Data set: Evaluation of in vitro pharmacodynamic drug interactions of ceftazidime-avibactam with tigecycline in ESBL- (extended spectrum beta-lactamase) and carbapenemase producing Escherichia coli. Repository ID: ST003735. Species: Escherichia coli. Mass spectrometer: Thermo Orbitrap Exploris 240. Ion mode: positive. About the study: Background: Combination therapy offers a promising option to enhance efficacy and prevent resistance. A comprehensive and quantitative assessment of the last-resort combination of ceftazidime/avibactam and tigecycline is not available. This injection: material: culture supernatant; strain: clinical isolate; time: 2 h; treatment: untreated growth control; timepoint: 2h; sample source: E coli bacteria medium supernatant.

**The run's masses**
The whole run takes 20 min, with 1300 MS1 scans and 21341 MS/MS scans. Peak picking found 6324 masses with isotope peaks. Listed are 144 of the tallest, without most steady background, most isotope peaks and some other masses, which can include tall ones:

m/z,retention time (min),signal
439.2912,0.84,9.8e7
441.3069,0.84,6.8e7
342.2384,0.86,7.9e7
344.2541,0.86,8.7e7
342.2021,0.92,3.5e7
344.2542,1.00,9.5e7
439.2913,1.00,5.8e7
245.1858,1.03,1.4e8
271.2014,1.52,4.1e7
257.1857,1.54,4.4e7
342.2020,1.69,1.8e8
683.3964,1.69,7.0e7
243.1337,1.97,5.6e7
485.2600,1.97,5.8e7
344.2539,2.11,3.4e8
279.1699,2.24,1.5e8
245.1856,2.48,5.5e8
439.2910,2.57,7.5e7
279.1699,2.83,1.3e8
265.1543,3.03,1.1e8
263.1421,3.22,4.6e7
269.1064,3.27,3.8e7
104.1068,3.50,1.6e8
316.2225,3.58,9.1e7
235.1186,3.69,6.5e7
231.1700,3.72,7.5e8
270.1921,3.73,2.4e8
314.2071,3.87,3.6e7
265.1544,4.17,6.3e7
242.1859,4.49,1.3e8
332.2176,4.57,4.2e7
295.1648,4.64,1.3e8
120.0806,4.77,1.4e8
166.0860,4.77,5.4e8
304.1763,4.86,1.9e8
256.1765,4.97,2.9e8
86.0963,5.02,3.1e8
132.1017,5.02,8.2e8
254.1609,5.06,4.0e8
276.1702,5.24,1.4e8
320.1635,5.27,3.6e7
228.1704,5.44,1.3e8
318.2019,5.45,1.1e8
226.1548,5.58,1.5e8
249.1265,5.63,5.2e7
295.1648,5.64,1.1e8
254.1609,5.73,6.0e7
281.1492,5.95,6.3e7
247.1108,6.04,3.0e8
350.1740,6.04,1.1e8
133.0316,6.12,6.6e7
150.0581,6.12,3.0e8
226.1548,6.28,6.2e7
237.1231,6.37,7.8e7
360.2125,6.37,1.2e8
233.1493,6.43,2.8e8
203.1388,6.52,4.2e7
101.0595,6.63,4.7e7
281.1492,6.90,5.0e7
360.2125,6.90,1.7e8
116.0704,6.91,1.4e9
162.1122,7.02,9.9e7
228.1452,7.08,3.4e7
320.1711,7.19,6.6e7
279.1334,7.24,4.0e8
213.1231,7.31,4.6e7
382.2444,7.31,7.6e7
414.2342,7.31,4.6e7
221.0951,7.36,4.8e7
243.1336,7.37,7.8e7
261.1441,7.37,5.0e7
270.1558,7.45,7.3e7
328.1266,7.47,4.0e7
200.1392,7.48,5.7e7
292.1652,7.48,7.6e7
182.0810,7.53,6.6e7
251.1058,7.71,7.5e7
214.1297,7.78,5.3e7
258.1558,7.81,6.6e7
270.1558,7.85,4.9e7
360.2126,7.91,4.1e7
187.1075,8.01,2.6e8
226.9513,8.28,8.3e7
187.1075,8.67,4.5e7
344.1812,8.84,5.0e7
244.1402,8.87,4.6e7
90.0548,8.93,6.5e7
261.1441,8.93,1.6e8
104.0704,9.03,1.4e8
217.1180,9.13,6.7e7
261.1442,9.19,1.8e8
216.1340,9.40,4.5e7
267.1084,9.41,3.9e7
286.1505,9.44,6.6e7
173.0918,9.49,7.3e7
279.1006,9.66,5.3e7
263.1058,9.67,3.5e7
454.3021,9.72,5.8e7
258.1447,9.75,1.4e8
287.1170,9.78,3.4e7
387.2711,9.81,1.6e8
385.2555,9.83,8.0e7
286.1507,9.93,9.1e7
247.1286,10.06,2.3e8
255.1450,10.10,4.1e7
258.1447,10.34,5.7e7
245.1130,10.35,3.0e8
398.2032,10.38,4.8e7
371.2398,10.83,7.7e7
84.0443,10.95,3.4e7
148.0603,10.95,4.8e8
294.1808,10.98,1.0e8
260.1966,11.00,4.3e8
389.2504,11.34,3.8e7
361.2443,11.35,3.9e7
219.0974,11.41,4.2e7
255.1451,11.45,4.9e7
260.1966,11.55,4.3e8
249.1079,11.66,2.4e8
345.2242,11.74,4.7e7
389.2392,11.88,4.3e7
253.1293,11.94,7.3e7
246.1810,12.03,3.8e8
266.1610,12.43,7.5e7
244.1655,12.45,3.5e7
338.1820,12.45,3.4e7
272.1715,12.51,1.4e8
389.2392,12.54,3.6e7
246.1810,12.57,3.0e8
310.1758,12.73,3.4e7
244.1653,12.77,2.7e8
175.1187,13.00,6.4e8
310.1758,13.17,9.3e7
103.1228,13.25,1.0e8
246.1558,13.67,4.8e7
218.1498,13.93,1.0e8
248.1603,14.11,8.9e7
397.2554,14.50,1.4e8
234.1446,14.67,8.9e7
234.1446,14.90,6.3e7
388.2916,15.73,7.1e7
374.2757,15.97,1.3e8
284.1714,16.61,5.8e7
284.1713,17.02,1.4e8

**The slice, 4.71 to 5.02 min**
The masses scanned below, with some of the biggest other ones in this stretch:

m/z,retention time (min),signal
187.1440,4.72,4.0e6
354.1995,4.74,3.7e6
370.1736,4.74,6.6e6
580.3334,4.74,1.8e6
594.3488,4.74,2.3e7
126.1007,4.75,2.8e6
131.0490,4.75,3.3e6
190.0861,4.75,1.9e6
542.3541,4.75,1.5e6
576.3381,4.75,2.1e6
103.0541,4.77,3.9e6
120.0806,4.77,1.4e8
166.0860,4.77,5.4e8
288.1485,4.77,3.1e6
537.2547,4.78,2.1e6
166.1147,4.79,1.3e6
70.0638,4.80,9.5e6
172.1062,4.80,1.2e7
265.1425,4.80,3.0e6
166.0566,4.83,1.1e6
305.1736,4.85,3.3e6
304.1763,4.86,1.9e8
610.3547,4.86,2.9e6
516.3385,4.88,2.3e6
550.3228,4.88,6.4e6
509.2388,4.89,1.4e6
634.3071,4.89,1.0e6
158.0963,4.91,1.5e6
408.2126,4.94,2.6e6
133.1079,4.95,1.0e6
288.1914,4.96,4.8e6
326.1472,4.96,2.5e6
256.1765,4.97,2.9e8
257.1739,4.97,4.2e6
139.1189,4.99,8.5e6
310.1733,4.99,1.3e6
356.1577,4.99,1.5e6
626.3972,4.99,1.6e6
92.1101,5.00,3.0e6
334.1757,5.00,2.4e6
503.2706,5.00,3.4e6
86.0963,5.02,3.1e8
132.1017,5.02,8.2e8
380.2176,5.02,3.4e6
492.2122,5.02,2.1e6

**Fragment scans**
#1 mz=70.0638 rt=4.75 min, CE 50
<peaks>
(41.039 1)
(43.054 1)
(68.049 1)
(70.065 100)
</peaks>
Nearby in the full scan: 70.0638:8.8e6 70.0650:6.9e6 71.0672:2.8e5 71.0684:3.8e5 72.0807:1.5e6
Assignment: Tentative composition C4H8N+.
Fragment ions: m/z 70.065 C4H8N+ precursor; m/z 43.054 C3H7+ (loss of HCN); m/z 41.039 C3H5+ (loss of CH3N)

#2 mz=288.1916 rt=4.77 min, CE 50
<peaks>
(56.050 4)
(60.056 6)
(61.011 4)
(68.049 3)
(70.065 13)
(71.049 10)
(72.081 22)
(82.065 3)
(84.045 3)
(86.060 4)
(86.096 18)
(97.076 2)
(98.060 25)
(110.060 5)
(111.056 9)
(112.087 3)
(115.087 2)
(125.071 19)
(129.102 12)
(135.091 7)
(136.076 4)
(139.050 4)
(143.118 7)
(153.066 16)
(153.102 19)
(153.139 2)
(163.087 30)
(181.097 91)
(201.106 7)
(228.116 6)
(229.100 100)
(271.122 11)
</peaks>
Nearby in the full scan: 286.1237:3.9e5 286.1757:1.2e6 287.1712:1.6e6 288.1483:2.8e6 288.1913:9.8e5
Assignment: Ion formula C13H26N3O4+; adduct and structure open. A better scan would help confirm this. Some main peaks are unassigned, so the spectrum may be mixed. The spectrum may be mixed.

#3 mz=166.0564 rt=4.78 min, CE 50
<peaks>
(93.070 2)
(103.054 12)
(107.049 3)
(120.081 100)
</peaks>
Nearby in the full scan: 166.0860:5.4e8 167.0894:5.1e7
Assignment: Low-mass fragments fit 120.081 C8H10N+, 103.054 C8H7+. Often a marker: 120.081 (phenylalanine immonium); isomers are possible. No formula scored well. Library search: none. The spectrum may be mixed.

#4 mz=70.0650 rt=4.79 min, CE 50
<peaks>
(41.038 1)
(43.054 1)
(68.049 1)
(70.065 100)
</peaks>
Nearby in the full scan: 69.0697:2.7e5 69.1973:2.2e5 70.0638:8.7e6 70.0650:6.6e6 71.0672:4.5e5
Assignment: Ion formula C4H8N+; adduct and structure open.
Fragment ions: m/z 70.065 C4H8N+ precursor; m/z 43.054 C3H7+ (loss of HCN); m/z 41.038 C3H5+ (loss of CH3N)

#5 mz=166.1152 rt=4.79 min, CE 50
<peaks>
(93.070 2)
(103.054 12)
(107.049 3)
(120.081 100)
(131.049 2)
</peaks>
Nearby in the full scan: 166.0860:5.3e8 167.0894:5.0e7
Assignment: No formula scored well. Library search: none. The spectrum may be mixed.

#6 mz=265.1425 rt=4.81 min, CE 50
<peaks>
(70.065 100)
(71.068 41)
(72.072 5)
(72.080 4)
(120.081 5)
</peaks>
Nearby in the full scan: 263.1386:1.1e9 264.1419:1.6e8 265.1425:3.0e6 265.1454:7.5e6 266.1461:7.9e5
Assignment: Low-mass fragments fit 120.081 C8H10N+, 70.065 C4H8N+. Often a marker: 70.065 (proline immonium); isomers are possible. No formula scored well. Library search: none.

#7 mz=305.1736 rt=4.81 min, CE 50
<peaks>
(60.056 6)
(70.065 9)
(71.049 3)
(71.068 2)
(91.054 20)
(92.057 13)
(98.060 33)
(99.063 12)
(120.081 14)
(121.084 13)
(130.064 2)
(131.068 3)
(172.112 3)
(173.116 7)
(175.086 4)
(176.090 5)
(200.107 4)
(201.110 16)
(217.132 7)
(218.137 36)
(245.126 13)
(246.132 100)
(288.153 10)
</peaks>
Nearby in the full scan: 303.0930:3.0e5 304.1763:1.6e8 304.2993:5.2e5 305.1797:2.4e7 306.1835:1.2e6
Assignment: Low-mass fragments fit 120.081 C8H10N+, 98.060 C5H8NO+, 91.054 C7H7+, 70.065 C4H8N+. Often a marker: 91.054 (benzyl or tropylium); isomers are possible. No formula scored well. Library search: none. The spectrum may be mixed.

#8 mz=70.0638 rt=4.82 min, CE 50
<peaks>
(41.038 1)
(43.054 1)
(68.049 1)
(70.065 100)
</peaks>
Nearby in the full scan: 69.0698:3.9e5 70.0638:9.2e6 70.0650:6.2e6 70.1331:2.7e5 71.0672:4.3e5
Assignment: Tentative composition C4H8N+.
Fragment ions: m/z 70.065 C4H8N+ precursor; m/z 43.054 C3H7+ (loss of HCN); m/z 41.038 C3H5+ (loss of CH3N)

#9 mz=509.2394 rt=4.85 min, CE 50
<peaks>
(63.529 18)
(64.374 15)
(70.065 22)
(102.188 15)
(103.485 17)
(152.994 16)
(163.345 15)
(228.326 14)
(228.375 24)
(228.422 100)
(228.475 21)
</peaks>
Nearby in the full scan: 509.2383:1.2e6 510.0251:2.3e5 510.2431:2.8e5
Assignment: Tentative composition C27H33N4O6+. This ion alone may not settle the call. Some main peaks are unassigned, so the spectrum may be mixed.

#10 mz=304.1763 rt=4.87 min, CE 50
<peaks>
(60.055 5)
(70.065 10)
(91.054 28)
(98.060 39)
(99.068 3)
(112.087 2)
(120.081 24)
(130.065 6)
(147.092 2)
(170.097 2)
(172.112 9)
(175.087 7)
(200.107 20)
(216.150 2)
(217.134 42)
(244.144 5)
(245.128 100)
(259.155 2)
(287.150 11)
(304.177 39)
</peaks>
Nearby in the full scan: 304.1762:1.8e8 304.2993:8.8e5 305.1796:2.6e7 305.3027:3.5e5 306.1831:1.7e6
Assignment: [M+H]+ of C15H21N5O2; probably N=C(N)NCCCC1NC(=O)C(Cc2ccccc2)NC1=O or a near isomer. Class: Carboxylic acids and derivatives.
Fragment ions: m/z 304.177 C15H22N5O2+ precursor; m/z 287.150 C15H19N4O2+ (loss of NH3); m/z 245.128 C14H17N2O2+ (loss of CH5N3); m/z 244.144 C14H18N3O+ (loss of CH4N2O); m/z 217.134 C13H17N2O+ (loss of C2H5N3O); m/z 200.107 C13H14NO+; m/z 175.087 C10H11N2O+; m/z 172.112 C12H14N+; m/z 130.065 C9H8N+; m/z 120.081 C8H10N+; m/z 98.060 C5H8NO+; m/z 91.054 C7H7+; m/z 70.065 C4H8N+

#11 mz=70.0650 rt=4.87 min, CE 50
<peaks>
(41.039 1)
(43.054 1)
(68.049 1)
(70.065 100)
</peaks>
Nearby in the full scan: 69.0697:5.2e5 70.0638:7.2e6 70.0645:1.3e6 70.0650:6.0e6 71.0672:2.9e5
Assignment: Ion formula C4H8N+; adduct and structure open. The spectrum may be mixed.
Fragment ions: m/z 70.065 C4H8N+ precursor; m/z 43.054 C3H7+ (loss of HCN); m/z 41.039 C3H5+ (loss of CH3N)

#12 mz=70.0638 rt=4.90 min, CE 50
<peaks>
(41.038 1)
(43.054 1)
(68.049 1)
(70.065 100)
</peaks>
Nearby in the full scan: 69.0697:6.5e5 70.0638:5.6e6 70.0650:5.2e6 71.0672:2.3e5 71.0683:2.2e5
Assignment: Tentative composition C4H8N+.
Fragment ions: m/z 70.065 C4H8N+ precursor; m/z 43.054 C3H7+ (loss of HCN); m/z 41.038 C3H5+ (loss of CH3N)

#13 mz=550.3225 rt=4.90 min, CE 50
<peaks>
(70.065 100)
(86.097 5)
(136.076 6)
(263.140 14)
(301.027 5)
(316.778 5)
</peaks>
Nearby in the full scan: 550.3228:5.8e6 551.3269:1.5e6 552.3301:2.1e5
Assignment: Low-mass fragments fit 86.097 C5H12N+, 70.065 C4H8N+. Often a marker: 70.065 (proline immonium); isomers are possible. No formula scored well. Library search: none.

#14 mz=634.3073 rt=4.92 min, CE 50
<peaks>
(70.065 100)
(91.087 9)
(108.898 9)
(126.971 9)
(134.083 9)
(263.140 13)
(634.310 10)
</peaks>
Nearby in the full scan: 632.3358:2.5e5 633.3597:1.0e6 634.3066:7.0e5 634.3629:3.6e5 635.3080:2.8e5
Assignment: Low-mass fragments fit 91.087 C3H11N2O+, 70.065 C4H8N+. Often a marker: 70.065 (proline immonium); isomers are possible. No formula scored well. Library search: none.

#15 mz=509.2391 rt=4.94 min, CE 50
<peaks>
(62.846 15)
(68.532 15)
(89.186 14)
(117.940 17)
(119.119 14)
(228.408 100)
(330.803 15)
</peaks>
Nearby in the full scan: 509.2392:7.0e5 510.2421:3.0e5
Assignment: Ion formula C27H33N4O6+; adduct and structure open. This ion alone may not settle the call. Some main peaks are unassigned, so the spectrum may be mixed.

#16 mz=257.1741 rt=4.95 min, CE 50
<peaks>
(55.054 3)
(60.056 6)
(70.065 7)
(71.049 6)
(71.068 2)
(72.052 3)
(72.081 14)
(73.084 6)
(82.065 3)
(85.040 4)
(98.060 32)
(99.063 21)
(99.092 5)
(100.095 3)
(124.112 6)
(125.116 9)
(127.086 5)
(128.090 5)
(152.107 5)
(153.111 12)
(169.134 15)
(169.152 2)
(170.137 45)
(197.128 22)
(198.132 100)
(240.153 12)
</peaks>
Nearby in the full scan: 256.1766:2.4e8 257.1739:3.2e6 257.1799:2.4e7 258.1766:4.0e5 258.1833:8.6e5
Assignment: Low-mass fragments fit 124.112 C8H14N+, 72.081 C4H10N+, 71.049 C4H7O+, 70.065 C4H8N+. No formula scored well. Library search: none. The spectrum may be mixed.

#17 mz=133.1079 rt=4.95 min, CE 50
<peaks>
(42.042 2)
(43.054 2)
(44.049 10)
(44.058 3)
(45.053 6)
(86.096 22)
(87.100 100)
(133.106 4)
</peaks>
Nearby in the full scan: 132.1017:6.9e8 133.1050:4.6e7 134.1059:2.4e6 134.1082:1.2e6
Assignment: Low-mass fragments fit 86.096 C5H12N+, 44.049 C2H6N+. Often a marker: 86.096 (leucine or isoleucine immonium); isomers are possible. No formula scored well. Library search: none.

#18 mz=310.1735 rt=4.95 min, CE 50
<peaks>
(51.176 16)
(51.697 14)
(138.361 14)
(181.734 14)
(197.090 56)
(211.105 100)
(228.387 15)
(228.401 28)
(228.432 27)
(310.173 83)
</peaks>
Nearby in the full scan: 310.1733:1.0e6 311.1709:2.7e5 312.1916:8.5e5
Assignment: Elutes with scan 2, and together they fit one molecule, C13H25N3O4, as [M+H]+ there and [M+Na]+ here. So this ion is probably C13H25N3NaO4+.
Fragment ions: m/z 310.173 C13H25N3NaO4+ precursor; m/z 211.105 C8H16N2NaO3+ (loss of C5H9NO); m/z 197.090 C7H14N2NaO3+
Ranked candidates for C13H25N3O4 [M+Na]+: Gly-Val-Leu, CC(C)CC(NC(=O)C(NC(=O)CN)C(C)C)C(=O)O (0.05); Ile-Gly-Val, CCC(C)C(N)C(=O)NCC(=O)NC(C(=O)O)C(C)C (0.04); Gly-Ile-Val, CCC(C)C(NC(=O)CN)C(=O)NC(C(=O)O)C(C)C (0.03); Val-Gly-Ile, CCC(C)C(NC(=O)CNC(=O)C(N)C(C)C)C(=O)O (0.03); none of these (0.85)

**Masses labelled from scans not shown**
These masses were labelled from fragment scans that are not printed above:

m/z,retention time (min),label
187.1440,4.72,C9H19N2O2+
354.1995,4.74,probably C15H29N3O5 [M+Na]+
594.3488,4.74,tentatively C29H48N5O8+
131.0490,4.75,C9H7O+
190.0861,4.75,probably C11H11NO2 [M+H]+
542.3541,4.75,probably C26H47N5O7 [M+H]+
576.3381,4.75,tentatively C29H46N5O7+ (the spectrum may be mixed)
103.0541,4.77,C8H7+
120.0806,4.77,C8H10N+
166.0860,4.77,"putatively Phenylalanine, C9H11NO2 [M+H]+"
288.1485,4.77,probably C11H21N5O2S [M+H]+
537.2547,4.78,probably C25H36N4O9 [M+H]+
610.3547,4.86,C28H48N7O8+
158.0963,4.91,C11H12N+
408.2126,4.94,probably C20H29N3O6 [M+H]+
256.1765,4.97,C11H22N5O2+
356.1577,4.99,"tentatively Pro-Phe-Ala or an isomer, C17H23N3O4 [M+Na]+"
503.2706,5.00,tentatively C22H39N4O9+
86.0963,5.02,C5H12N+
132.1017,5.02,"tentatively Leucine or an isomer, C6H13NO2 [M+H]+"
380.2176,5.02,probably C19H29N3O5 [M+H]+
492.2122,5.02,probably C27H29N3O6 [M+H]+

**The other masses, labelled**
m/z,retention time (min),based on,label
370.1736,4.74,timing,probably [M+K]+ of the molecule that gives 354.1995 (C15H29N3O5)
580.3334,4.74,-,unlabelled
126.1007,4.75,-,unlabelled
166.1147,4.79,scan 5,unlabelled
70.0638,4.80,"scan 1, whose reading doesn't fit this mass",unlabelled
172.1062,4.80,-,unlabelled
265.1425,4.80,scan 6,unlabelled
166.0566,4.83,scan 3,unlabelled
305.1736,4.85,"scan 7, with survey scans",probably an isotope peak of 304.1763
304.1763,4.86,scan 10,"likely N=C(N)NCCCC1NC(=O)C(Cc2ccccc2)NC1=O or an isomer, C15H21N5O2 [M+H]+"
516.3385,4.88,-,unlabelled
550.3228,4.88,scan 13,unlabelled
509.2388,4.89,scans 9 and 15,tentatively C27H33N4O6+ (the spectrum may be mixed)
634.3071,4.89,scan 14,unlabelled
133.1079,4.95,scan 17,unlabelled
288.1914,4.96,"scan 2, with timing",probably [M+H]+ of the molecule that gives 310.1733 (C13H25N3O4)
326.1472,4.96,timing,probably [M+K]+ of the molecule that gives 310.1733 (C13H25N3O4)
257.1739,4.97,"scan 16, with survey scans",probably an isotope peak of 256.1765
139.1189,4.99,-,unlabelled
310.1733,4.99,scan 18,probably C13H25N3O4 [M+Na]+
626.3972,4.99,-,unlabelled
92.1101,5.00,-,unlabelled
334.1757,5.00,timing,probably [M+H]+ of the molecule that gives 356.1577 (tentatively Pro-Phe-Ala or an isomer)

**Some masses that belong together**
- At 4.74 min, 2 masses probably come from one molecule, C15H29N3O5: 354.1995 [M+Na]+ and 370.1736 [M+K]+.
- At 4.99 min, 2 masses probably come from one molecule, tentatively Pro-Phe-Ala or an isomer (C17H23N3O4): 356.1577 [M+Na]+ and 334.1757 [M+H]+.
- At 4.99 min, 3 masses probably come from one molecule, C13H25N3O4: 310.1733 [M+Na]+, 288.1914 [M+H]+ and 326.1472 [M+K]+.